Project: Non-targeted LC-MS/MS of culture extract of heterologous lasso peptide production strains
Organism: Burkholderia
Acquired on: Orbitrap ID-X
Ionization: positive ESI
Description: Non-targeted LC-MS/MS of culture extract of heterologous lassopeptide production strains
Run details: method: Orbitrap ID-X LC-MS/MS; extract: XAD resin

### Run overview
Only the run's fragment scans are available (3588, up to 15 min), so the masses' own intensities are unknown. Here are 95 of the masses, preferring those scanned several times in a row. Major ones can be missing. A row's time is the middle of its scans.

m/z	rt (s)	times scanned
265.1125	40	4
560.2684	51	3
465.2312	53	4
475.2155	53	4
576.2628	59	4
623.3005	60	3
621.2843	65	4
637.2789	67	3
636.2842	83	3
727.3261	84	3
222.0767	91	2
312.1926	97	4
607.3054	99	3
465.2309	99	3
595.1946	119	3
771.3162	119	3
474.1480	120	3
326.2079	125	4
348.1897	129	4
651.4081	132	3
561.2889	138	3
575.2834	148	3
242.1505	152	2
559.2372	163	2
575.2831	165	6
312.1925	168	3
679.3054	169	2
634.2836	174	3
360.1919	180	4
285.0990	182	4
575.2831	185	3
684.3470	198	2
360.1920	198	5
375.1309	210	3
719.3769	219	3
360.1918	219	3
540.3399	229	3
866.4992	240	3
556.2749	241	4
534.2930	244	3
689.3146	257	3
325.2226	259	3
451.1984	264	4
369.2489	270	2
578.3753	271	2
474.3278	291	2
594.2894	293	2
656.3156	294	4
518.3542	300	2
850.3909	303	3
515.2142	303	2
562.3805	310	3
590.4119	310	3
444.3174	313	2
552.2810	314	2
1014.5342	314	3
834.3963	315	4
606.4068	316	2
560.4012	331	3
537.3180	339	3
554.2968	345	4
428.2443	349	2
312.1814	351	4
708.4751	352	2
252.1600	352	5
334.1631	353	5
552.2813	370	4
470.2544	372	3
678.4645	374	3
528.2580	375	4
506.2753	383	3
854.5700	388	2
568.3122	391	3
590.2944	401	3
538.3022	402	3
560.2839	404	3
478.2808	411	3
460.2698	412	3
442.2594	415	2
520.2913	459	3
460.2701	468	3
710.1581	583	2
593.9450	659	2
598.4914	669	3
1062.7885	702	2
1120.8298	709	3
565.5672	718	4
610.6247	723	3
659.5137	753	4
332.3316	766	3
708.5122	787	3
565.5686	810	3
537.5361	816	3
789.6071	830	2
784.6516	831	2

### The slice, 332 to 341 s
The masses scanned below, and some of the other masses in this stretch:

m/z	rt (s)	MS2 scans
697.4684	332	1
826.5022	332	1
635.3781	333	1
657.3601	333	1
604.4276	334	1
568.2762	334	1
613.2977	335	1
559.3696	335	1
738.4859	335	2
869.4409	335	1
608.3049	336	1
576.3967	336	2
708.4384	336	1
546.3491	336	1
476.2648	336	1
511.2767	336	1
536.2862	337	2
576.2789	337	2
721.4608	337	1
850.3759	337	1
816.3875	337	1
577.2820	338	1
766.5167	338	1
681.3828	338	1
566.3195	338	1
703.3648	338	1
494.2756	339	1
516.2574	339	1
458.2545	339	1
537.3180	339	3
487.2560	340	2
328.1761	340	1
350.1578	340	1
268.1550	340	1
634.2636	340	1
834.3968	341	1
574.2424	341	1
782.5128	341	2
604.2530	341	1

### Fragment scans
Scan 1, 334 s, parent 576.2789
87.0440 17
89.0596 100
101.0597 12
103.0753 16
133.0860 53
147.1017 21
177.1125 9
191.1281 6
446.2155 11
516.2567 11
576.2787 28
Ion C28H43NNaO10+, likely [M+Na]+ of C28H43NO10; structure open. A better scan would help confirm this. Estimated probability 0.85.
Peak assignments:
m/z 87.0440 C4H7O2+
m/z 89.0596 C4H9O2+
m/z 101.0597 C5H9O2+
m/z 103.0753 C5H11O2+
m/z 147.1017 C7H15O3+
m/z 177.1125 C8H17O4+
m/z 191.1281 C9H19O4+
m/z 446.2155 C22H33NNaO7+
m/z 516.2567 C26H39NNaO8+
m/z 576.2787 C28H43NNaO10+ (precursor)

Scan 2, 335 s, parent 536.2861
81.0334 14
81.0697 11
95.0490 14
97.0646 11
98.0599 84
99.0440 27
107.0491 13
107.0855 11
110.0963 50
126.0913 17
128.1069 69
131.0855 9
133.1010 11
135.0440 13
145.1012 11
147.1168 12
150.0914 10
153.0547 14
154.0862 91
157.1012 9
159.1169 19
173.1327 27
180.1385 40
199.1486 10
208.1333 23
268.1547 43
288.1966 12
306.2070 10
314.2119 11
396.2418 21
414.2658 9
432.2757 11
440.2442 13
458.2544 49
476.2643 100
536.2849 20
Composition C28H42NO9+; not identified further. Estimated probability 1.00.
Peak assignments:
m/z 81.0334 C5H5O+
m/z 81.0697 C6H9+
m/z 95.0490 C6H7O+
m/z 97.0646 C6H9O+
m/z 98.0599 C5H8NO+
m/z 99.0440 C5H7O2+
m/z 107.0491 C7H7O+
m/z 107.0855 C8H11+
m/z 110.0963 C7H12N+
m/z 126.0913 C7H12NO+
m/z 128.1069 C7H14NO+
m/z 131.0855 C10H11+
m/z 135.0440 C8H7O2+
m/z 145.1012 C11H13+
m/z 147.1168 C11H15+
m/z 150.0914 C9H12NO+
m/z 153.0547 C8H9O3+
m/z 154.0862 C8H12NO2+
m/z 157.1012 C12H13+
m/z 159.1169 C12H15+
m/z 173.1327 C13H17+
m/z 180.1385 C11H18NO+
m/z 199.1486 C15H19+
m/z 208.1333 C12H18NO2+
m/z 268.1547 C14H22NO4+
m/z 288.1966 C18H26NO2+
m/z 306.2070 C18H28NO3+
m/z 314.2119 C20H28NO2+
m/z 432.2757 C25H38NO5+
m/z 440.2442 C26H34NO5+
m/z 458.2544 C26H36NO6+
m/z 476.2643 C26H38NO7+
m/z 536.2849 C28H42NO9+ (precursor)

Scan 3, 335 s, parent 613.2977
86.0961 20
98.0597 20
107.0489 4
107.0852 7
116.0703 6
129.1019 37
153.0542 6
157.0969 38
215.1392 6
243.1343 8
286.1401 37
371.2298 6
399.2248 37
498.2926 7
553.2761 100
Mass differences fit C2H4O2 to 553.2761. Small ions: 157.0969 C7H13N2O2+, 129.1019 C6H13N2O+, 116.0703 C5H10NO2+, 107.0852 C8H11+, 98.0597 C5H8NO+, 86.0961 C5H12N+. Often a marker: 86.0961 (leucine or isoleucine immonium); isomers are possible. Formula candidates: C29H45N2O12+, score 0.23. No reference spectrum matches.

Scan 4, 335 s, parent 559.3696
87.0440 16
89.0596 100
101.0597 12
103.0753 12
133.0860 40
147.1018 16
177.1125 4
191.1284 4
Tentative composition C26H55O12+. Estimated probability 0.85. Class: Organooxygen compounds.
Peak assignments:
m/z 87.0440 C4H7O2+
m/z 89.0596 C4H9O2+
m/z 101.0597 C5H9O2+
m/z 103.0753 C5H11O2+
m/z 147.1018 C7H15O3+
m/z 177.1125 C8H17O4+
m/z 191.1284 C9H19O4+

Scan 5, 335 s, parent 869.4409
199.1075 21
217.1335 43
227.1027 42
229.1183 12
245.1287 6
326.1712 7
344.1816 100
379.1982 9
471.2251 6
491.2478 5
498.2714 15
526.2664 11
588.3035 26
Tentative composition C42H61N8O12+. Estimated probability 0.69.
Peak assignments:
m/z 199.1075 C9H15N2O3+
m/z 217.1335 C13H17N2O+
m/z 227.1027 C10H15N2O4+
m/z 229.1183 C10H17N2O4+
m/z 245.1287 C14H17N2O2+
m/z 326.1712 C15H24N3O5+
m/z 344.1816 C15H26N3O6+

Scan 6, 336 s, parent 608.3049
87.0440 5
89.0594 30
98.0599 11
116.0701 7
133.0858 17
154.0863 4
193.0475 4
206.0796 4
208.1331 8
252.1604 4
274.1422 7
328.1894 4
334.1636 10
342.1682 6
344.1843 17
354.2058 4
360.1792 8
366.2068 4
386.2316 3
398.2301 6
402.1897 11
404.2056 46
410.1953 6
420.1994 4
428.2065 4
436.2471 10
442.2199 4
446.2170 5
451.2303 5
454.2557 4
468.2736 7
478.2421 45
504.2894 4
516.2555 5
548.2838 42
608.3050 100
Mass differences fit C2H4O2 to 548.2838. Small ions: 154.0863 C8H12NO2+, 98.0599 C5H8NO+, 89.0594 C4H9O2+, 87.0440 C4H7O2+. Often a marker: 89.0594 (polyethylene glycol unit); isomers are possible. Formula: undetermined. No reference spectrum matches.

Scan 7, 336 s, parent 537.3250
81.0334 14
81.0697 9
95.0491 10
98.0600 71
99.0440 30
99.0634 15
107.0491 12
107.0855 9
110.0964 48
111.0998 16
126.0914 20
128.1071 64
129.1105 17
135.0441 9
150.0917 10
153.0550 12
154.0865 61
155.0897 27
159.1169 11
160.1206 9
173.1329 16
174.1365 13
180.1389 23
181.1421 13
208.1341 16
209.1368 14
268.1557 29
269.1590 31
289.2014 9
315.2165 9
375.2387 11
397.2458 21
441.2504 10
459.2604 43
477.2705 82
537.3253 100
Tentative composition C24H50NaO11+. This ion alone may not settle the call.

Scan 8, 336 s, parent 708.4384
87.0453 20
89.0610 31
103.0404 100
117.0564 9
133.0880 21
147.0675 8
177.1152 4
Composition C31H66NO16+; not identified further.

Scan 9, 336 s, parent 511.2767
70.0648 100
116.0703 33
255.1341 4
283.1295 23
Small ions: 116.0703 C5H10NO2+, 70.0648 C4H8N+. Often a marker: 70.0648 (proline immonium); isomers are possible. Formula candidates: C24H39N4O8+, score 0.09. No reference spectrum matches.

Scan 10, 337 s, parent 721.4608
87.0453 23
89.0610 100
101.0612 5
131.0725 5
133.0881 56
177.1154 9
Tentative composition C33H69O16+. This ion alone may not settle the call.

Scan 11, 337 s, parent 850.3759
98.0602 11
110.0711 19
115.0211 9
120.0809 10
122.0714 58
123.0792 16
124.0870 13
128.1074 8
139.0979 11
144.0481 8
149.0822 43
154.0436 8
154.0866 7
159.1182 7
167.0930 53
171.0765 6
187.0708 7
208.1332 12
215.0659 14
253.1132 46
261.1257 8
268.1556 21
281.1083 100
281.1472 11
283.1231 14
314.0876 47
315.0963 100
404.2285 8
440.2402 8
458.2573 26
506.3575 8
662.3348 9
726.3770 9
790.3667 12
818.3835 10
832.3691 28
Small ions: 171.0765 C7H11N2O3+, 167.0930 C7H11N4O+, 154.0866 C8H12NO2+, 149.0822 C7H9N4+, 139.0979 C6H11N4+, 128.1074 C7H14NO+, 124.0870 C6H10N3+, 122.0714 C6H8N3+, 120.0809 C8H10N+, 110.0711 C5H8N3+, 98.0602 C5H8NO+. Often a marker: 110.0711 (histidine immonium); isomers are possible. Formula: undetermined. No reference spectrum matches.

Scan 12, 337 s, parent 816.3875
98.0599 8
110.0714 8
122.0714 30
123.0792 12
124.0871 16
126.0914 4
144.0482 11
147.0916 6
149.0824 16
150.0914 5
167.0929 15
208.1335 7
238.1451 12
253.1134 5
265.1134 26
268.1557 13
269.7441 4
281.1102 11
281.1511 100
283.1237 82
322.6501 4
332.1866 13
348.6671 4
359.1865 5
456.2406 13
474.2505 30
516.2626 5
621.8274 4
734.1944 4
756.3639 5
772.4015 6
Small ions: 167.0929 C7H11N4O+, 149.0824 C7H9N4+, 147.0916 C9H11N2+, 124.0871 C6H10N3+, 122.0714 C6H8N3+, 110.0714 C5H8N3+, 98.0599 C5H8NO+. Formula: undetermined. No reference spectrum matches.

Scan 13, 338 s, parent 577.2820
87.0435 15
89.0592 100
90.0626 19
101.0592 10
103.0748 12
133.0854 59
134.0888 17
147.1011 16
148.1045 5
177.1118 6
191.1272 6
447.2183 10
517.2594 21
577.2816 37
Mass differences fit C2H4O2 to 517.2594. Small ions: 89.0592 C4H9O2+, 87.0435 C4H7O2+. Often a marker: 89.0592 (polyethylene glycol unit); isomers are possible. Formula: undetermined. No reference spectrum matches.

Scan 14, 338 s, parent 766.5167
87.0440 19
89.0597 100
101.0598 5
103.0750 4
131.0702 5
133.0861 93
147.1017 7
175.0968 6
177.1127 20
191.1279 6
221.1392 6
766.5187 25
Ion C35H76NO16+, likely [M+NH4]+ of C35H72O16; structure open. Estimated probability 0.84. Class: Organooxygen compounds.
Peak assignments:
m/z 87.0440 C4H7O2+
m/z 89.0597 C4H9O2+
m/z 101.0598 C5H9O2+
m/z 103.0750 C5H11O2+
m/z 131.0702 C6H11O3+
m/z 147.1017 C7H15O3+
m/z 175.0968 C8H15O4+
m/z 177.1127 C8H17O4+
m/z 191.1279 C9H19O4+
m/z 221.1392 C10H21O5+
m/z 766.5187 C35H76NO16+ (precursor)

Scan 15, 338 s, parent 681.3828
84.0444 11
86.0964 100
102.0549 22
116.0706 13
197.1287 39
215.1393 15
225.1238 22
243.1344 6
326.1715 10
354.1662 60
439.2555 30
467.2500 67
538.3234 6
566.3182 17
Ion C32H53N6O10+, likely [M+H]+ of C32H52N6O10; structure open. Estimated probability 0.72.
Peak assignments:
m/z 84.0444 C4H6NO+
m/z 86.0964 C5H12N+
m/z 102.0549 C4H8NO2+
m/z 116.0706 C5H10NO2+
m/z 197.1287 C10H17N2O2+
m/z 215.1393 C10H19N2O3+
m/z 225.1238 C11H17N2O3+
m/z 326.1715 C15H24N3O5+
m/z 354.1662 C16H24N3O6+
m/z 467.2500 C22H35N4O7+
m/z 538.3234 C26H44N5O7+
m/z 566.3182 C27H44N5O8+

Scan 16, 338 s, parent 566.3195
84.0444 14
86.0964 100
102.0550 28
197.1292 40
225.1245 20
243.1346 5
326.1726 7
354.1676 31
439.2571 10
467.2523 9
Tentative composition C27H44N5O8+. Estimated probability 0.84.
Peak assignments:
m/z 84.0444 C4H6NO+
m/z 86.0964 C5H12N+
m/z 102.0550 C4H8NO2+
m/z 197.1292 C10H17N2O2+
m/z 225.1245 C11H17N2O3+
m/z 243.1346 C11H19N2O4+
m/z 354.1676 C18H26O7+•

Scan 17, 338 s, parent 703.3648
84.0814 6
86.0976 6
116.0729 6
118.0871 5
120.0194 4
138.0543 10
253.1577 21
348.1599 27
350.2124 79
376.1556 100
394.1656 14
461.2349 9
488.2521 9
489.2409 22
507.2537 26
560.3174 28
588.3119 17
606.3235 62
Elutes with scan 15, and together they fit one molecule, C32H52N6O10, as [M+H]+ there and [M+Na]+ here. So this ion is probably C32H52N6NaO10+.
Peak assignments:
m/z 84.0814 C5H10N+
m/z 118.0871 C5H12NO2+
m/z 138.0543 C7H8NO2+
m/z 253.1577 C16H19N3+•
m/z 348.1599 C22H22NO3+
m/z 350.2124 C23H28NO2+
m/z 507.2537 C21H36N6NaO7+

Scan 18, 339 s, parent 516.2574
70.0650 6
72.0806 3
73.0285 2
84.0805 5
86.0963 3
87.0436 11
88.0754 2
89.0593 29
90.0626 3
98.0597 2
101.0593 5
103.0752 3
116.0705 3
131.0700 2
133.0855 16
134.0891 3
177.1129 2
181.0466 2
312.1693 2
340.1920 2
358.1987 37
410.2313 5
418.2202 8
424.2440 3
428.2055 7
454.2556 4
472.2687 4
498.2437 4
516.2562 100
Composition C26H39NNaO8+; not identified further. This ion alone may not settle the call. Estimated probability 0.98.
Peak assignments:
m/z 70.0650 C4H8N+
m/z 72.0806 C4H10N+
m/z 73.0285 C3H5O2+
m/z 84.0805 C5H10N+
m/z 86.0963 C5H12N+
m/z 87.0436 C4H7O2+
m/z 88.0754 C4H10NO+
m/z 89.0593 C4H9O2+
m/z 98.0597 C5H8NO+
m/z 101.0593 C5H9O2+
m/z 103.0752 C5H11O2+
m/z 116.0705 C5H10NO2+
m/z 131.0700 C6H11O3+
m/z 177.1129 C8H17O4+
m/z 181.0466 C7H10NaO4+
m/z 340.1920 C21H26NO3+
m/z 358.1987 C19H29NNaO4+
m/z 410.2313 C23H33NNaO4+
m/z 418.2202 C21H33NNaO6+
m/z 454.2556 C25H37NNaO5+
m/z 472.2687 C25H39NNaO6+
m/z 516.2562 C26H39NNaO8+ (precursor)

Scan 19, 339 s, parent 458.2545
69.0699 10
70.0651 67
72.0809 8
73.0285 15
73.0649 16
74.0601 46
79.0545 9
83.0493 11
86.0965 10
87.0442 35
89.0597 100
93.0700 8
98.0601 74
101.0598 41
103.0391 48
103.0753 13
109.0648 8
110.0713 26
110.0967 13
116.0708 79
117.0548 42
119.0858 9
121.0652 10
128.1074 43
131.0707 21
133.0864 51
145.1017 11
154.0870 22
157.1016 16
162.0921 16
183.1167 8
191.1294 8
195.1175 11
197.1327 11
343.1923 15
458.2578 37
Tentative composition C26H36NO6+. Estimated probability 0.57.
Peak assignments:
m/z 69.0699 C5H9+
m/z 70.0651 C4H8N+
m/z 72.0809 C4H10N+
m/z 73.0285 C3H5O2+
m/z 73.0649 C4H9O+
m/z 74.0601 C3H8NO+
m/z 79.0545 C6H7+
m/z 83.0493 C5H7O+
m/z 86.0965 C5H12N+
m/z 87.0442 C4H7O2+
m/z 93.0700 C7H9+
m/z 98.0601 C5H8NO+
m/z 101.0598 C5H9O2+
m/z 103.0391 C4H7O3+
m/z 103.0753 C5H11O2+
m/z 109.0648 C7H9O+
m/z 110.0967 C7H12N+
m/z 116.0708 C5H10NO2+
m/z 117.0548 C5H9O3+
m/z 119.0858 C9H11+
m/z 121.0652 C8H9O+
m/z 128.1074 C7H14NO+
m/z 131.0707 C6H11O3+
m/z 145.1017 C11H13+
m/z 154.0870 C8H12NO2+
m/z 157.1016 C12H13+
m/z 162.0921 C10H12NO+
m/z 183.1167 C14H15+
m/z 195.1175 C15H15+
m/z 197.1327 C15H17+
m/z 343.1923 C24H25NO+•
m/z 458.2578 C26H36NO6+ (precursor)

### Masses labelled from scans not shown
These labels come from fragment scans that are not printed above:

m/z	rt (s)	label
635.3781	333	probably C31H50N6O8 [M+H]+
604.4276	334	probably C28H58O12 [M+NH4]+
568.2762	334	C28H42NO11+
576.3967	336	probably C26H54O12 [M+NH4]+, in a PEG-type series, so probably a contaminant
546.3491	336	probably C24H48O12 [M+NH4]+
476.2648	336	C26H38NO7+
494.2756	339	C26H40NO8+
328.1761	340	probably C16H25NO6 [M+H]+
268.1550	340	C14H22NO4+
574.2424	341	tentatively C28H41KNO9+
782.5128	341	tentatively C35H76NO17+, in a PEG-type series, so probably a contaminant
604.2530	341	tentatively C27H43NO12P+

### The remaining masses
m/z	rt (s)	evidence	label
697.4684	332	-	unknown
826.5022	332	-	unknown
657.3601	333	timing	probably [M+Na]+ of the molecule that gives 635.3781 (C31H50N6O8)
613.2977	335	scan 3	unknown
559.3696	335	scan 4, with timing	probably [M+H]+ of the molecule that gives 576.3967 (C26H54O12), in a PEG-type series, so probably a contaminant
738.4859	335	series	probably a PEG-type polymer or detergent, in a series with steps of C2H4O
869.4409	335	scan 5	tentatively C42H61N8O12+
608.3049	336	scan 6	unknown
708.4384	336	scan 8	probably C31H66NO16+
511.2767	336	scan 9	unknown
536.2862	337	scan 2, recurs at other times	C28H42NO9+ (perhaps background, or a peak's tail)
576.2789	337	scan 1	probably C28H43NO10 [M+Na]+
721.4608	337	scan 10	tentatively C33H69O16+
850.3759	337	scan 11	unknown
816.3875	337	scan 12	unknown
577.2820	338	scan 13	unknown
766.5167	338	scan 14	probably C35H72O16 [M+NH4]+
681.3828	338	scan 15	probably C32H52N6O10 [M+H]+
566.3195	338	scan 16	tentatively C27H44N5O8+
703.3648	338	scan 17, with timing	probably [M+Na]+ of the molecule that gives 681.3828 (C32H52N6O10)
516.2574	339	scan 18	probably C26H39NNaO8+
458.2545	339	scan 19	tentatively C26H36NO6+
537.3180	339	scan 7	tentatively C24H50NaO11+
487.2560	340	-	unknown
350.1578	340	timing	probably [M+Na]+ of the molecule that gives 328.1761 (C16H25NO6)
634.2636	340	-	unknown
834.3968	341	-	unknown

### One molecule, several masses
- At 333 s, 2 masses probably come from one molecule, C31H50N6O8: 635.3781 [M+H]+ and 657.3601 [M+Na]+.
- At 336 s, 2 masses probably come from one molecule, C26H54O12, in a PEG-type series, so probably a contaminant: 576.3967 [M+NH4]+ and 559.3696 [M+H]+.
- At 338 s, 2 masses probably come from one molecule, C32H52N6O10: 681.3828 [M+H]+ and 703.3648 [M+Na]+.
- At 340 s, 2 masses probably come from one molecule, C16H25NO6: 328.1761 [M+H]+ and 350.1578 [M+Na]+.